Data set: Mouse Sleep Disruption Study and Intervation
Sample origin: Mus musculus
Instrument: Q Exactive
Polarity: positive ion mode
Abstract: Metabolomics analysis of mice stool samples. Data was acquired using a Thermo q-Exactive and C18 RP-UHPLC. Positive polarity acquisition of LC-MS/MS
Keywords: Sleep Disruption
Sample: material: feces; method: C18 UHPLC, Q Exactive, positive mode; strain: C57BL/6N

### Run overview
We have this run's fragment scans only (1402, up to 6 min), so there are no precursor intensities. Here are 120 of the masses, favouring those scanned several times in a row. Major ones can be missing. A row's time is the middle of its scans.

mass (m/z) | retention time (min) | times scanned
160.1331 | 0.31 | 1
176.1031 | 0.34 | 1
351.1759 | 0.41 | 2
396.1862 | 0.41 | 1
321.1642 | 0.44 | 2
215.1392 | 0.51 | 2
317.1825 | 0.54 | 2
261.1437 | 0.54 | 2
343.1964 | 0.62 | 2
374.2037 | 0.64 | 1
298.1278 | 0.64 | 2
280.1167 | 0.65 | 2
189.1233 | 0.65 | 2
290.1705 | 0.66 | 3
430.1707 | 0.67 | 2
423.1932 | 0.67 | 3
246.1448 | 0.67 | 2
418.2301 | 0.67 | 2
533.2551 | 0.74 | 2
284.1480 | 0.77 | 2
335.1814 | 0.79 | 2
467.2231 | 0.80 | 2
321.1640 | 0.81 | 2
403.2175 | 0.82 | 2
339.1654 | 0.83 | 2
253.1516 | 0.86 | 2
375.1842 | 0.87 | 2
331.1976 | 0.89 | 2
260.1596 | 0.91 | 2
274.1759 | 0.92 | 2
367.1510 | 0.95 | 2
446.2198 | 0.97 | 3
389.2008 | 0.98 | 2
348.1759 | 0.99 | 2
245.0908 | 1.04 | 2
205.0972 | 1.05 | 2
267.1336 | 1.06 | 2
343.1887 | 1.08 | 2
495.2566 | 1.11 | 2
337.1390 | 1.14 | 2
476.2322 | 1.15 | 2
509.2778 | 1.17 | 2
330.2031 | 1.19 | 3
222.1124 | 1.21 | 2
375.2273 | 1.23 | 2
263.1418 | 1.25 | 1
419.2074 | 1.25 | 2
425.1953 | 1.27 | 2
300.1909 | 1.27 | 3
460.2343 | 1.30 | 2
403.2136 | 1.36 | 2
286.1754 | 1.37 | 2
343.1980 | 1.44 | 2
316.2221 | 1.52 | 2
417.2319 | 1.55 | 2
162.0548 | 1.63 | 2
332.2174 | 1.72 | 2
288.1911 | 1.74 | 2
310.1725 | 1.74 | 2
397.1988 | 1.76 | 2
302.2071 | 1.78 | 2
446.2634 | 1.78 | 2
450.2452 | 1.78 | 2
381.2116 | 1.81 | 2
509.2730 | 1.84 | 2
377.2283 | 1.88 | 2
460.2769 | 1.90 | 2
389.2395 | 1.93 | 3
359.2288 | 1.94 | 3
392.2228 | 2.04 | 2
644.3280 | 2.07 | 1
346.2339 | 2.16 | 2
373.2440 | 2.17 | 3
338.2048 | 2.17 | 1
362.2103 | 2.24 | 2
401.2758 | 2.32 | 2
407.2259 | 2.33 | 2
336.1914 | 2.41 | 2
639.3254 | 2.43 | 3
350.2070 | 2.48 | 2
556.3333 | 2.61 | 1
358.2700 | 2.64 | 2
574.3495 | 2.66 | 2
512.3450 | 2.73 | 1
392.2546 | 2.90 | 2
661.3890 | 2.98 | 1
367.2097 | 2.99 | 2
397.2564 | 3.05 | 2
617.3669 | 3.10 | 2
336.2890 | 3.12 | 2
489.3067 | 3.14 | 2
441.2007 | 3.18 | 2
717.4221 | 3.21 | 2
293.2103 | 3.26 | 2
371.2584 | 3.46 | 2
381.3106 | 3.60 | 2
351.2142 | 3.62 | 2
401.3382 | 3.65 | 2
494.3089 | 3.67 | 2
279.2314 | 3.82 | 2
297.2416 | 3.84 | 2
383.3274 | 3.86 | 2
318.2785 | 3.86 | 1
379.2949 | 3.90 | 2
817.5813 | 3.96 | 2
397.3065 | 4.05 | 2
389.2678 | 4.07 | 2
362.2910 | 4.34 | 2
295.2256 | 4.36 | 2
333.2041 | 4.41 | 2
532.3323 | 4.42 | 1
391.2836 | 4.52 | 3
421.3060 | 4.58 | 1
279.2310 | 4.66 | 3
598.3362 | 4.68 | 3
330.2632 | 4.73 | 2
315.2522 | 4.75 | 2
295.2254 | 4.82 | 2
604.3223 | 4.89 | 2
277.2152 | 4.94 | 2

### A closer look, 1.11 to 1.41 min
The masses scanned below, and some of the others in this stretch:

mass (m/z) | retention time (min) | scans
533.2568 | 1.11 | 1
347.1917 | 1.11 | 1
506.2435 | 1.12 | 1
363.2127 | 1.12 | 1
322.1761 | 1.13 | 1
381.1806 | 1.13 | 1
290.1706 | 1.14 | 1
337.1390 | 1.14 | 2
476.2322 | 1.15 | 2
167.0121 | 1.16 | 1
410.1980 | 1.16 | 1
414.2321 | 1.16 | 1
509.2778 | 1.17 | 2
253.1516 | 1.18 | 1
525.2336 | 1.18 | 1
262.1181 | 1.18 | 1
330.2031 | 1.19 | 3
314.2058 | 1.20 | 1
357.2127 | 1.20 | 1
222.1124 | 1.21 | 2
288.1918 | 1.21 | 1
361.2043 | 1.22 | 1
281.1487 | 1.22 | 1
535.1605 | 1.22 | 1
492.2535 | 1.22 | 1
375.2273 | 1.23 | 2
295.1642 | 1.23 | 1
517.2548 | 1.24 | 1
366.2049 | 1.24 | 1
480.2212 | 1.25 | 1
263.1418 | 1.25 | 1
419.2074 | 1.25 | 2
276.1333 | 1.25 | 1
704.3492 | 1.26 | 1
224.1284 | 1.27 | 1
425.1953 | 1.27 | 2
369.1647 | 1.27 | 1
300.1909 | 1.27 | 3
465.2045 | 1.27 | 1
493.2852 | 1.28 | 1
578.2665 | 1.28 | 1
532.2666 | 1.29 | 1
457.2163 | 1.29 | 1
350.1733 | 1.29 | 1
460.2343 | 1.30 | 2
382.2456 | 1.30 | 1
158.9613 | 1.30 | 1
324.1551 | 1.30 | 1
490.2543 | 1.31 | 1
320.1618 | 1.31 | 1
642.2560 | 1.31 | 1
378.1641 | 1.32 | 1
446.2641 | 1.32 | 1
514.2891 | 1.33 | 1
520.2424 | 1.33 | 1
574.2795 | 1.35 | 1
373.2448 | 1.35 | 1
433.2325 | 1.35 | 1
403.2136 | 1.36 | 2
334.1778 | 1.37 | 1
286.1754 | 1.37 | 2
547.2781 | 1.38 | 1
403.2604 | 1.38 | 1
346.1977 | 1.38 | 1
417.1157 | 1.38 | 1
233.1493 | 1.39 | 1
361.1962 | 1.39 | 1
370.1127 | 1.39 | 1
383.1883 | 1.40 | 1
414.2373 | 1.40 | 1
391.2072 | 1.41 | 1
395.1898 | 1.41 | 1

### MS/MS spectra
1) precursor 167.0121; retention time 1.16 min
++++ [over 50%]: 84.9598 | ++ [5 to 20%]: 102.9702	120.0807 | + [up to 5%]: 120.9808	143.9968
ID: Probably not a sample metabolite as such: calcium adduct ion, CaC5H7N2O2+.

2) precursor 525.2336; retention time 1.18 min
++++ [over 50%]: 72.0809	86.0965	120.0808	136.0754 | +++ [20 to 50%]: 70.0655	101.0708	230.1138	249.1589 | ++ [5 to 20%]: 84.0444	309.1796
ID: Ion formula probably C27H33N4O7+.
Fragment ions: m/z 309.1796 C16H25N2O4+ | m/z 249.1589 C14H21N2O2+ | m/z 230.1138 C9H16N3O4+ | m/z 136.0754 C8H10NO+ | m/z 101.0708 C4H9N2O+ | m/z 86.0965 C5H12N+ | m/z 84.0444 C4H6NO+ | m/z 72.0809 C4H10N+ | m/z 70.0655 C4H8N+

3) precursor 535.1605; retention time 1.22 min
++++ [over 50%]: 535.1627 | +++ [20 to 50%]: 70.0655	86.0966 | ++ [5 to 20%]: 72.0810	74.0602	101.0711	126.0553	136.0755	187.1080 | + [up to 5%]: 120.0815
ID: Low-mass fragments fit 101.0711 C4H9N2O+, 86.0966 C5H12N+, 74.0602 C3H8NO+, 72.0810 C4H10N+, 70.0655 C4H8N+. Possible markers: 86.0966 (leucine or isoleucine immonium), 70.0655 (proline immonium). Formula candidates: C17H31N2O17+, score 0.15.

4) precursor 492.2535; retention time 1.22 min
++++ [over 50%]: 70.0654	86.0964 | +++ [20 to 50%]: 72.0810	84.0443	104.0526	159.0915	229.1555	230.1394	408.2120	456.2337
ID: Mass differences fit 2 H2O to 456.2337. Low-mass fragments fit 159.0915 C10H11N2+, 86.0964 C5H12N+, 84.0443 C4H6NO+, 72.0810 C4H10N+, 70.0654 C4H8N+. Possible markers: 159.0915 (tryptophan immonium), 86.0964 (leucine or isoleucine immonium), 84.0443 (glutamate or glutamine fragment). Formula candidates: C21H38N3O10+, score 0.16.

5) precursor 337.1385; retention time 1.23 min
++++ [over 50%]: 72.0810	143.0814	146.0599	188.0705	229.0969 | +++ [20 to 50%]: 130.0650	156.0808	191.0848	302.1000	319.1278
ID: Ion C16H21N2O6+, likely [M+H]+ of C16H20N2O6; structure open. This scan alone may not settle the call.
Candidates for C16H20N2O6 [M+H]+, with the chance of each: NC(Cc1cn(C2OCC(O)C(O)C2O)c2ccccc12)C(=O)O 0.07 | NC(Cc1c(C2OCC(O)C(O)C2O)[nH]c2ccccc12)C(=O)O 0.06 | NC(Cc1cn(C2OC(CO)C(O)C2O)c2ccccc12)C(=O)O (in silico) 0.04 | O=C(O)C1Cc2c([nH]c3ccccc23)C(C(O)C(O)C(O)CO)N1 0.04 | something else 0.79
Fragment ions: m/z 319.1278 C16H19N2O5+ | m/z 302.1000 C16H16NO5+ | m/z 229.0969 C13H13N2O2+ | m/z 191.0848 C15H11+ | m/z 188.0705 C11H10NO2+ | m/z 156.0808 C11H10N+ | m/z 146.0599 C9H8NO+ | m/z 143.0814 C6H11N2O2+ | m/z 130.0650 C9H8N+ | m/z 72.0810 C4H10N+

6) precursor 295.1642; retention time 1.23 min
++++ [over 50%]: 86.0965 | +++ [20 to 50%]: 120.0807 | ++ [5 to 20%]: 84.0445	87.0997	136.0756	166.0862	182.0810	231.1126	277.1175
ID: Tentatively H-Leu-Tyr-OH, CC(C)CC(N)C(=O)NC(Cc1ccc(O)cc1)C(=O)O or a related isomer (C15H22N2O4, [M+H]+). Class: Carboxylic acids and derivatives.
Fragment ions: m/z 231.1126 C13H15N2O2+ | m/z 182.0810 C9H12NO3+ | m/z 166.0862 C9H12NO2+ | m/z 136.0756 C8H10NO+ | m/z 86.0965 C5H12N+ | m/z 84.0445 C4H6NO+

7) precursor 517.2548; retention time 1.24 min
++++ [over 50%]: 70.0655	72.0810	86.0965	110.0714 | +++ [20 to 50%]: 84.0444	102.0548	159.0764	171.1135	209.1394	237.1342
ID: Low-mass fragments fit 102.0548 C4H8NO2+, 86.0965 C5H12N+, 84.0444 C4H6NO+, 72.0810 C4H10N+, 70.0655 C4H8N+. Possible markers: 86.0965 (leucine or isoleucine immonium), 84.0444 (glutamate or glutamine fragment), 70.0655 (proline immonium).

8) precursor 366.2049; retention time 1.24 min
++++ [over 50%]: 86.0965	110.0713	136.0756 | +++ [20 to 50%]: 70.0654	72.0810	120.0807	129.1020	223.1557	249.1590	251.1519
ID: Tentatively Leu-Tyr-Ala, CC(C)CC(N)C(=O)NC(Cc1ccc(O)cc1)C(=O)NC(C)C(=O)O or a related isomer (C18H27N3O5, [M+H]+).
Candidates for C18H27N3O5 [M+H]+, with the chance of each: Leu-Tyr-Ala, CC(C)CC(N)C(=O)NC(Cc1ccc(O)cc1)C(=O)NC(C)C(=O)O 0.09 | Ile-Tyr-Ala, CCC(C)C(N)C(=O)NC(Cc1ccc(O)cc1)C(=O)NC(C)C(=O)O 0.06 | something else 0.85
Fragment ions: m/z 251.1519 C14H21NO3+• | m/z 249.1590 C14H21N2O2+ | m/z 223.1557 C13H21NO2+• | m/z 136.0756 C8H10NO+ | m/z 129.1020 C6H13N2O+ | m/z 110.0713 C5H8N3+ | m/z 86.0965 C5H12N+ | m/z 72.0810 C4H10N+ | m/z 70.0654 C4H8N+

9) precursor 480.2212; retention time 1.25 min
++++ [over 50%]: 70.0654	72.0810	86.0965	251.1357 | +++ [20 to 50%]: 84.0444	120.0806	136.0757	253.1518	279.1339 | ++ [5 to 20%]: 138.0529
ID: Low-mass fragments fit 86.0965 C5H12N+, 84.0444 C4H6NO+, 72.0810 C4H10N+, 70.0654 C4H8N+. Possible markers: 86.0965 (leucine or isoleucine immonium), 84.0444 (glutamate or glutamine fragment), 70.0654 (proline immonium).

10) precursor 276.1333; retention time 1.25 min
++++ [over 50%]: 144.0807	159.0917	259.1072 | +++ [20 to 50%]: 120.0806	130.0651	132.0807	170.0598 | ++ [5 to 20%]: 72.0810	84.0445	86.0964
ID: Tentatively tryptophylalanine, CC(NC(=O)C(N)Cc1c[nH]c2ccccc12)C(=O)O or a related isomer (C14H17N3O3, [M+H]+). Class: Carboxylic acids and derivatives.
Fragment ions: m/z 259.1072 C14H15N2O3+ | m/z 170.0598 C11H8NO+ | m/z 159.0917 C10H11N2+ | m/z 144.0807 C10H10N+ | m/z 132.0807 C9H10N+ | m/z 130.0651 C9H8N+ | m/z 86.0964 C5H12N+ | m/z 84.0445 C4H6NO+ | m/z 72.0810 C4H10N+

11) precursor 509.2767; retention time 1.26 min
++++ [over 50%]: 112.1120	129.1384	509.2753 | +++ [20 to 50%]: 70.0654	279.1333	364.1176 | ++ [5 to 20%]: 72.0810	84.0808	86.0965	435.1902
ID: Ion C28H37N4O5+, likely [M+H]+ of C28H36N4O5; structure open. This scan alone may not settle the call.
Fragment ions: m/z 509.2753 precursor | m/z 435.1902 C25H27N2O5+ | m/z 364.1176 C21H18NO5+ | m/z 279.1333 C14H19N2O4+ | m/z 129.1384 C7H17N2+ | m/z 112.1120 C7H14N+ | m/z 86.0965 C5H12N+ | m/z 84.0808 C5H10N+ | m/z 72.0810 C4H10N+ | m/z 70.0654 C4H8N+

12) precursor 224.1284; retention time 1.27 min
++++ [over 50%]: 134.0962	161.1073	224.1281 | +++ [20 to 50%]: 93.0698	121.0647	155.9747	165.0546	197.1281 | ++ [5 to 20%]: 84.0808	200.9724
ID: The ion is C12H18NO3+. This scan alone may not settle the call.
Fragment ions: m/z 224.1281 precursor | m/z 165.0546 C9H9O3+ | m/z 134.0962 C9H12N+ | m/z 121.0647 C8H9O+ | m/z 93.0698 C7H9+ | m/z 84.0808 C5H10N+

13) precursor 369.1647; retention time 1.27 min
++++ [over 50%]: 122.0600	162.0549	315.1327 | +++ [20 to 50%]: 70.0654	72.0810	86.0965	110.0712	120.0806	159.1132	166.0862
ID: Ion formula probably C17H25N2O7+. This spectrum alone may not be enough to confirm it.
Fragment ions: m/z 315.1327 C17H19N2O4+ | m/z 166.0862 C9H12NO2+ | m/z 162.0549 C9H8NO2+ | m/z 159.1132 C7H15N2O2+ | m/z 122.0600 C7H8NO+ | m/z 86.0965 C5H12N+ | m/z 72.0810 C4H10N+ | m/z 70.0654 C4H8N+

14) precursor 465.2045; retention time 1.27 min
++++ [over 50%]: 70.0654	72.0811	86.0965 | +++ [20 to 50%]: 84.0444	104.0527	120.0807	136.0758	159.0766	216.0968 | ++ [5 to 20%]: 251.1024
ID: Low-mass fragments fit 86.0965 C5H12N+, 84.0444 C4H6NO+, 72.0811 C4H10N+, 70.0654 C4H8N+. Possible markers: 86.0965 (leucine or isoleucine immonium), 84.0444 (glutamate or glutamine fragment), 70.0654 (proline immonium). Formula candidates: C23H33N2O6S+, score 0.13.

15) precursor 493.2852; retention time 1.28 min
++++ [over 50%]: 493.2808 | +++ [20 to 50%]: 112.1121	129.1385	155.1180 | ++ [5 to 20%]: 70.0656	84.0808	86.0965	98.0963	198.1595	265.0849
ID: Low-mass fragments fit 129.1385 C7H17N2+, 112.1121 C7H14N+, 98.0963 C6H12N+, 86.0965 C5H12N+, 84.0808 C5H10N+, 70.0656 C4H8N+. Possible markers: 86.0965 (leucine or isoleucine immonium), 84.0808 (lysine or pipecolate immonium), 70.0656 (proline immonium).

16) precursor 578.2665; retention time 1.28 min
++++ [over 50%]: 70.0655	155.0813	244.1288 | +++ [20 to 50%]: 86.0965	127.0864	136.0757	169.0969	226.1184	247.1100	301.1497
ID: Low-mass fragments fit 86.0965 C5H12N+, 70.0655 C4H8N+. Possible markers: 86.0965 (leucine or isoleucine immonium), 70.0655 (proline immonium).

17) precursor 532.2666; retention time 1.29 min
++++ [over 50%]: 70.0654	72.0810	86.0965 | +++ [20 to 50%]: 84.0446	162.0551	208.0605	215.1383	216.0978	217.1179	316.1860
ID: Low-mass fragments fit 86.0965 C5H12N+, 84.0446 C4H6NO+, 72.0810 C4H10N+, 70.0654 C4H8N+. Possible markers: 86.0965 (leucine or isoleucine immonium), 84.0446 (glutamate or glutamine fragment), 70.0654 (proline immonium).

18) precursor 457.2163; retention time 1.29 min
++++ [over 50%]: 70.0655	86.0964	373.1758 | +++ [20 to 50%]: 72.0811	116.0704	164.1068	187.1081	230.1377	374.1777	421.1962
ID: Ion C21H33N2O9+, likely [M+H]+ of C21H32N2O9; structure open. This scan alone may not settle the call.
Fragment ions: m/z 421.1962 C21H29N2O7+ | m/z 373.1758 C20H25N2O5+ | m/z 230.1377 C11H20NO4+ | m/z 187.1081 C8H15N2O3+ | m/z 164.1068 C10H14NO+ | m/z 116.0704 C5H10NO2+ | m/z 86.0964 C5H12N+ | m/z 72.0811 C4H10N+ | m/z 70.0655 C4H8N+

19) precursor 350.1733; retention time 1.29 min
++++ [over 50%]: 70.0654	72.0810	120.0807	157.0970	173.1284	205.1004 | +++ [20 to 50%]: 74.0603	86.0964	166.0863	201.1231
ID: Tentatively Thr-Met-Val, CSCCC(NC(=O)C(N)C(C)O)C(=O)NC(C(=O)O)C(C)C or a related isomer (C14H27N3O5S, [M+H]+).
Candidates for C14H27N3O5S [M+H]+, with the chance of each: Thr-Met-Val, CSCCC(NC(=O)C(N)C(C)O)C(=O)NC(C(=O)O)C(C)C 0.32 | something else 0.68
Fragment ions: m/z 205.1004 C8H17N2O2S+ | m/z 201.1231 C9H17N2O3+ | m/z 173.1284 C8H17N2O2+ | m/z 166.0863 C9H12NO2+ | m/z 157.0970 C7H13N2O2+ | m/z 86.0964 C5H12N+ | m/z 74.0603 C3H8NO+ | m/z 72.0810 C4H10N+ | m/z 70.0654 C4H8N+

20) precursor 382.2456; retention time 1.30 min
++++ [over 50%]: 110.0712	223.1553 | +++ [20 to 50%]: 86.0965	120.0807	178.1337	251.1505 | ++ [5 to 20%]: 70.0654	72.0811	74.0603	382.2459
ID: Tentatively CCC(C)C(NC(=O)C(Cc1cnc[nH]1)NC(=O)C(N)CC(C)C)C(=O)O or a related isomer (C18H31N5O4, [M+H]+). Class: Polypeptides.
Fragment ions: m/z 382.2459 precursor | m/z 251.1505 C12H19N4O2+ | m/z 223.1553 C11H19N4O+ | m/z 178.1337 C10H16N3+ | m/z 110.0712 C5H8N3+ | m/z 86.0965 C5H12N+ | m/z 74.0603 C3H8NO+ | m/z 72.0811 C4H10N+ | m/z 70.0654 C4H8N+

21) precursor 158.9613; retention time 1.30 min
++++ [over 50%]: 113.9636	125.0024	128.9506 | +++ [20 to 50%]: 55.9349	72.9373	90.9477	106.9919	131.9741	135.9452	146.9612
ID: Likely salt cluster ion.

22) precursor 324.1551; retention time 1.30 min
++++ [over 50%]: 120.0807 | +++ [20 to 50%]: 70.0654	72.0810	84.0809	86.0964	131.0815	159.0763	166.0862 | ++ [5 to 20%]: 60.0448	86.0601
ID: [M+H]+ of C15H21N3O5; probably Ala-Ser-Phe, CC(N)C(=O)NC(CO)C(=O)NC(Cc1ccccc1)C(=O)O or a near isomer. Class: Polypeptides.
Fragment ions: m/z 166.0862 C9H12NO2+ | m/z 159.0763 C6H11N2O3+ | m/z 131.0815 C5H11N2O2+ | m/z 86.0964 C5H12N+ | m/z 86.0601 C4H8NO+ | m/z 84.0809 C5H10N+ | m/z 72.0810 C4H10N+ | m/z 70.0654 C4H8N+ | m/z 60.0448 C2H6NO+

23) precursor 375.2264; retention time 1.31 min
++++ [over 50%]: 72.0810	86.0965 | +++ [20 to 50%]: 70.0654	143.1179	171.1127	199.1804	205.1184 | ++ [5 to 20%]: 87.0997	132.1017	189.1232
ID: Low-mass fragments fit 86.0965 C5H12N+, 72.0810 C4H10N+, 70.0654 C4H8N+. Possible markers: 86.0965 (leucine or isoleucine immonium), 70.0654 (proline immonium). Formula candidates: C21H31N2O4+, score 0.24.

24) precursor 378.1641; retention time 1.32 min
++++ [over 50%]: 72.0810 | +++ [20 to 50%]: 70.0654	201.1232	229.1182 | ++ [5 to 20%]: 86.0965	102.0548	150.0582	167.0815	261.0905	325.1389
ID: Low-mass fragments fit 102.0548 C4H8NO2+, 86.0965 C5H12N+, 72.0810 C4H10N+, 70.0654 C4H8N+. Possible markers: 70.0654 (proline immonium). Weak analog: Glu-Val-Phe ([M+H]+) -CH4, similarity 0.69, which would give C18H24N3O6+.

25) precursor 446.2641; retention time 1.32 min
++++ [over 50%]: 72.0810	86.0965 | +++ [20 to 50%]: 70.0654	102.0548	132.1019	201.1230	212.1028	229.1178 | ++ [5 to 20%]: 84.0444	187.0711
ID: Low-mass fragments fit 102.0548 C4H8NO2+, 86.0965 C5H12N+, 84.0444 C4H6NO+, 72.0810 C4H10N+, 70.0654 C4H8N+. Possible markers: 86.0965 (leucine or isoleucine immonium), 84.0444 (glutamate or glutamine fragment), 70.0654 (proline immonium). Formula candidates: C24H36N3O5+, score 0.16.

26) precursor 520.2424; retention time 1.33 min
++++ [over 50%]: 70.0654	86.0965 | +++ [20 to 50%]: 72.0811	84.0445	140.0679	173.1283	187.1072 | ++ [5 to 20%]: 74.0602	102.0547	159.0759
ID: Low-mass fragments fit 159.0759 C6H11N2O3+, 102.0547 C4H8NO2+, 86.0965 C5H12N+, 84.0445 C4H6NO+, 74.0602 C3H8NO+, 72.0811 C4H10N+, 70.0654 C4H8N+. Possible markers: 86.0965 (leucine or isoleucine immonium), 84.0445 (glutamate or glutamine fragment), 70.0654 (proline immonium).

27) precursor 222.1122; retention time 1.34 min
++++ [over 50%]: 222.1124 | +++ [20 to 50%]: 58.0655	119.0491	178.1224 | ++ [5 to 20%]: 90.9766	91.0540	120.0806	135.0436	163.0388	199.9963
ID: Ion formula probably C12H16NO3+.
Fragment ions: m/z 222.1124 precursor | m/z 178.1224 C11H16NO+ | m/z 163.0388 C9H7O3+ | m/z 135.0436 C8H7O2+ | m/z 119.0491 C8H7O+ | m/z 91.0540 C7H7+ | m/z 58.0655 C3H8N+

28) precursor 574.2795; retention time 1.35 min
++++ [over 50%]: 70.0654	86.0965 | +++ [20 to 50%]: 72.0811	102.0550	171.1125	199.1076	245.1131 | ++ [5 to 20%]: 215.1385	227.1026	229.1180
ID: Low-mass fragments fit 102.0550 C4H8NO2+, 86.0965 C5H12N+, 72.0811 C4H10N+, 70.0654 C4H8N+. Possible markers: 86.0965 (leucine or isoleucine immonium), 70.0654 (proline immonium).

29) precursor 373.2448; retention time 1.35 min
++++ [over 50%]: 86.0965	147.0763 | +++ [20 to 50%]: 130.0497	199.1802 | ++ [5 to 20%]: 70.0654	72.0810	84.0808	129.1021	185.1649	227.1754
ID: Tentatively Ile-Ile-Gln, CCC(C)C(N)C(=O)NC(C(=O)NC(CCC(N)=O)C(=O)O)C(C)CC or a related isomer (C17H32N4O5, [M+H]+).
Candidates for C17H32N4O5 [M+H]+, with the chance of each: Ile-Ile-Gln, CCC(C)C(N)C(=O)NC(C(=O)NC(CCC(N)=O)C(=O)O)C(C)CC 0.16 | Ile-Leu-Gln, CCC(C)C(N)C(=O)NC(CC(C)C)C(=O)NC(CCC(N)=O)C(=O)O 0.05 | Leu-Ile-Gln, CCC(C)C(NC(=O)C(N)CC(C)C)C(=O)NC(CCC(N)=O)C(=O)O 0.04 | Leu-Leu-Gln, CC(C)CC(N)C(=O)NC(CC(C)C)C(=O)NC(CCC(N)=O)C(=O)O 0.04 | something else 0.71
Fragment ions: m/z 227.1754 C12H23N2O2+ | m/z 199.1802 C11H23N2O+ | m/z 185.1649 C10H21N2O+ | m/z 147.0763 C5H11N2O3+ | m/z 130.0497 C5H8NO3+ | m/z 129.1021 C6H13N2O+ | m/z 86.0965 C5H12N+ | m/z 84.0808 C5H10N+ | m/z 72.0810 C4H10N+ | m/z 70.0654 C4H8N+

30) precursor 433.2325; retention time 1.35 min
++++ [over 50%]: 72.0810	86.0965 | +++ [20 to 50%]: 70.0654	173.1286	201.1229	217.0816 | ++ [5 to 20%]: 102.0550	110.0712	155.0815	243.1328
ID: Ion C18H33N4O8+, likely [M+H]+ of C18H32N4O8; structure open. Class: Polypeptides.
Fragment ions: m/z 243.1328 C11H19N2O4+ | m/z 217.0816 C8H13N2O5+ | m/z 201.1229 C9H17N2O3+ | m/z 173.1286 C8H17N2O2+ | m/z 155.0815 C7H11N2O2+ | m/z 110.0712 C5H8N3+ | m/z 102.0550 C4H8NO2+ | m/z 86.0965 C5H12N+ | m/z 72.0810 C4H10N+ | m/z 70.0654 C4H8N+

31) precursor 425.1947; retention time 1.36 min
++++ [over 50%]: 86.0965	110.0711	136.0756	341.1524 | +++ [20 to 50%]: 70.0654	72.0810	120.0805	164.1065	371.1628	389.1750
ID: Mass differences fit 2 H2O to 389.1750, 3 H2O to 371.1628. Low-mass fragments fit 86.0965 C5H12N+, 72.0810 C4H10N+, 70.0654 C4H8N+. Possible markers: 86.0965 (leucine or isoleucine immonium), 70.0654 (proline immonium). Formula candidates: C17H33N2O8S+, score 0.18.

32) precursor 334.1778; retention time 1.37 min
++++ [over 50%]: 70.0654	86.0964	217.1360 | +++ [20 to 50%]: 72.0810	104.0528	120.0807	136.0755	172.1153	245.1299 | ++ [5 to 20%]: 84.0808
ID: Ion formula probably C17H24N3O4+.
Fragment ions: m/z 245.1299 C14H17N2O2+ | m/z 136.0755 C8H10NO+ | m/z 86.0964 C5H12N+ | m/z 84.0808 C5H10N+ | m/z 72.0810 C4H10N+ | m/z 70.0654 C4H8N+

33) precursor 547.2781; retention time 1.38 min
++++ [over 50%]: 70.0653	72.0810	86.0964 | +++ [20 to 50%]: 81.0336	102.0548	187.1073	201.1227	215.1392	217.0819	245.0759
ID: Low-mass fragments fit 102.0548 C4H8NO2+, 86.0964 C5H12N+, 72.0810 C4H10N+, 70.0653 C4H8N+. Possible markers: 86.0964 (leucine or isoleucine immonium), 70.0653 (proline immonium).

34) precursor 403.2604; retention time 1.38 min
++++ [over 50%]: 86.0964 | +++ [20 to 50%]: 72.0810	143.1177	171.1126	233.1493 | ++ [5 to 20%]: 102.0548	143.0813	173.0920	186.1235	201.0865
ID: Low-mass fragments fit 102.0548 C4H8NO2+, 86.0964 C5H12N+, 72.0810 C4H10N+. Possible markers: 86.0964 (leucine or isoleucine immonium). Formula candidates: C23H35N2O4+, score 0.08.

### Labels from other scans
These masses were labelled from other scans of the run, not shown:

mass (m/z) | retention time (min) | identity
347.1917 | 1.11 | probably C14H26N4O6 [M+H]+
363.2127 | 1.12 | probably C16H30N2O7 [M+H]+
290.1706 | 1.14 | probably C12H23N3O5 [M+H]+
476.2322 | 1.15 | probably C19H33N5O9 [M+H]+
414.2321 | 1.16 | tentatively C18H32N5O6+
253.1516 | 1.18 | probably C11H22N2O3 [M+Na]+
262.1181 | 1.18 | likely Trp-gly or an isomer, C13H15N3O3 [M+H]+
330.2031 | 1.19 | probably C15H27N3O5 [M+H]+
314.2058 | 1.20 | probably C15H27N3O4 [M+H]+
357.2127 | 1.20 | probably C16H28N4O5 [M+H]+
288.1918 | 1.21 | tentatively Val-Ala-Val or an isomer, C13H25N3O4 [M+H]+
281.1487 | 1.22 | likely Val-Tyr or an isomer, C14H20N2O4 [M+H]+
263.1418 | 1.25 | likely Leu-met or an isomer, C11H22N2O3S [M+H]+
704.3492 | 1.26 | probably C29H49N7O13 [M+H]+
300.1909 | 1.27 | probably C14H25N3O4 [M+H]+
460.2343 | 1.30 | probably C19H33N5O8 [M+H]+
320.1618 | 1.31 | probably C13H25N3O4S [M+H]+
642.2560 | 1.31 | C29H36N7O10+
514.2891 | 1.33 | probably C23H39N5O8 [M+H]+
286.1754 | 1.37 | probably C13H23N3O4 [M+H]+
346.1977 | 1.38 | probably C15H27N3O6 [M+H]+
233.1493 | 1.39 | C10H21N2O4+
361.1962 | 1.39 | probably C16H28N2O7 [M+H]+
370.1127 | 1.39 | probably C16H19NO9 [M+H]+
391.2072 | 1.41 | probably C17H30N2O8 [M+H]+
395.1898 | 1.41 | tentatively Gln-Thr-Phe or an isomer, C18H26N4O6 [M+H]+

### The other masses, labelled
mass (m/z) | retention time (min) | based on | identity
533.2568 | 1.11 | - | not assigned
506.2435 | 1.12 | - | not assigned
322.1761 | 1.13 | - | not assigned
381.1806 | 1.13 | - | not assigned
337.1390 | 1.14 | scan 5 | probably C16H20N2O6 [M+H]+
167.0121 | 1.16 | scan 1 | probably a calcium adduct ion
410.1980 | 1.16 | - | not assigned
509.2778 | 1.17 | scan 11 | probably C28H36N4O5 [M+H]+
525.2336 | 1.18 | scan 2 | tentatively C27H33N4O7+
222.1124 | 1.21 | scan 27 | tentatively C12H16NO3+
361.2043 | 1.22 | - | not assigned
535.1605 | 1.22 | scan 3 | not assigned
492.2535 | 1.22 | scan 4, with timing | probably [M+H-NH3]+ of the molecule that gives 509.2778 (C28H36N4O5)
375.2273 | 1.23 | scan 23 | not assigned
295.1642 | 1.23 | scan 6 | tentatively H-Leu-Tyr-OH or an isomer, C15H22N2O4 [M+H]+
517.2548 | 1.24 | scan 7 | not assigned
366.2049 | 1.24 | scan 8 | tentatively Leu-Tyr-Ala or an isomer, C18H27N3O5 [M+H]+
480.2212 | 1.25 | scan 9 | not assigned
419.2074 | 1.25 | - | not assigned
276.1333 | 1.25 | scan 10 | tentatively tryptophylalanine or an isomer, C14H17N3O3 [M+H]+
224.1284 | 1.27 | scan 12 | probably C12H18NO3+
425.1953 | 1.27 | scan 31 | not assigned
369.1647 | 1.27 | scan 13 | tentatively C17H25N2O7+
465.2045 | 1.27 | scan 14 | not assigned
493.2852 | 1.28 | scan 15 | not assigned
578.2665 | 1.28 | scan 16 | not assigned
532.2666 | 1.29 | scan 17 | not assigned
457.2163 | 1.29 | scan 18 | probably C21H32N2O9 [M+H]+
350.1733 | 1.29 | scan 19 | tentatively Thr-Met-Val or an isomer, C14H27N3O5S [M+H]+
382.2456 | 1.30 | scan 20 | tentatively CCC(C)C(NC(=O)C(Cc1cnc[nH]1)NC(=O)C(N)CC(C)C)C(=O)O or an isomer, C18H31N5O4 [M+H]+
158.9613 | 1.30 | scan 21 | probably a salt cluster ion
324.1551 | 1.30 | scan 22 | likely Ala-Ser-Phe or an isomer, C15H21N3O5 [M+H]+
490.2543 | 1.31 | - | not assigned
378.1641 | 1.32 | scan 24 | not assigned
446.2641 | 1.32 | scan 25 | not assigned
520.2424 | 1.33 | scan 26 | not assigned
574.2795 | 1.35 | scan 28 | not assigned
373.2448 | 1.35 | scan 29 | tentatively Ile-Ile-Gln or an isomer, C17H32N4O5 [M+H]+
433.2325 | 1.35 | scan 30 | probably C18H32N4O8 [M+H]+
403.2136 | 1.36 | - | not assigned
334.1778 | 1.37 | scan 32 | tentatively C17H24N3O4+
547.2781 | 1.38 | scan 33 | not assigned
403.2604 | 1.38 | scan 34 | not assigned
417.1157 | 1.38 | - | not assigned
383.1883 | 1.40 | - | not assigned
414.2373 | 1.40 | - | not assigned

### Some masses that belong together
- At 1.17 min, 2 masses probably come from one molecule, C28H36N4O5: 509.2778 [M+H]+ and 492.2535 [M+H-NH3]+.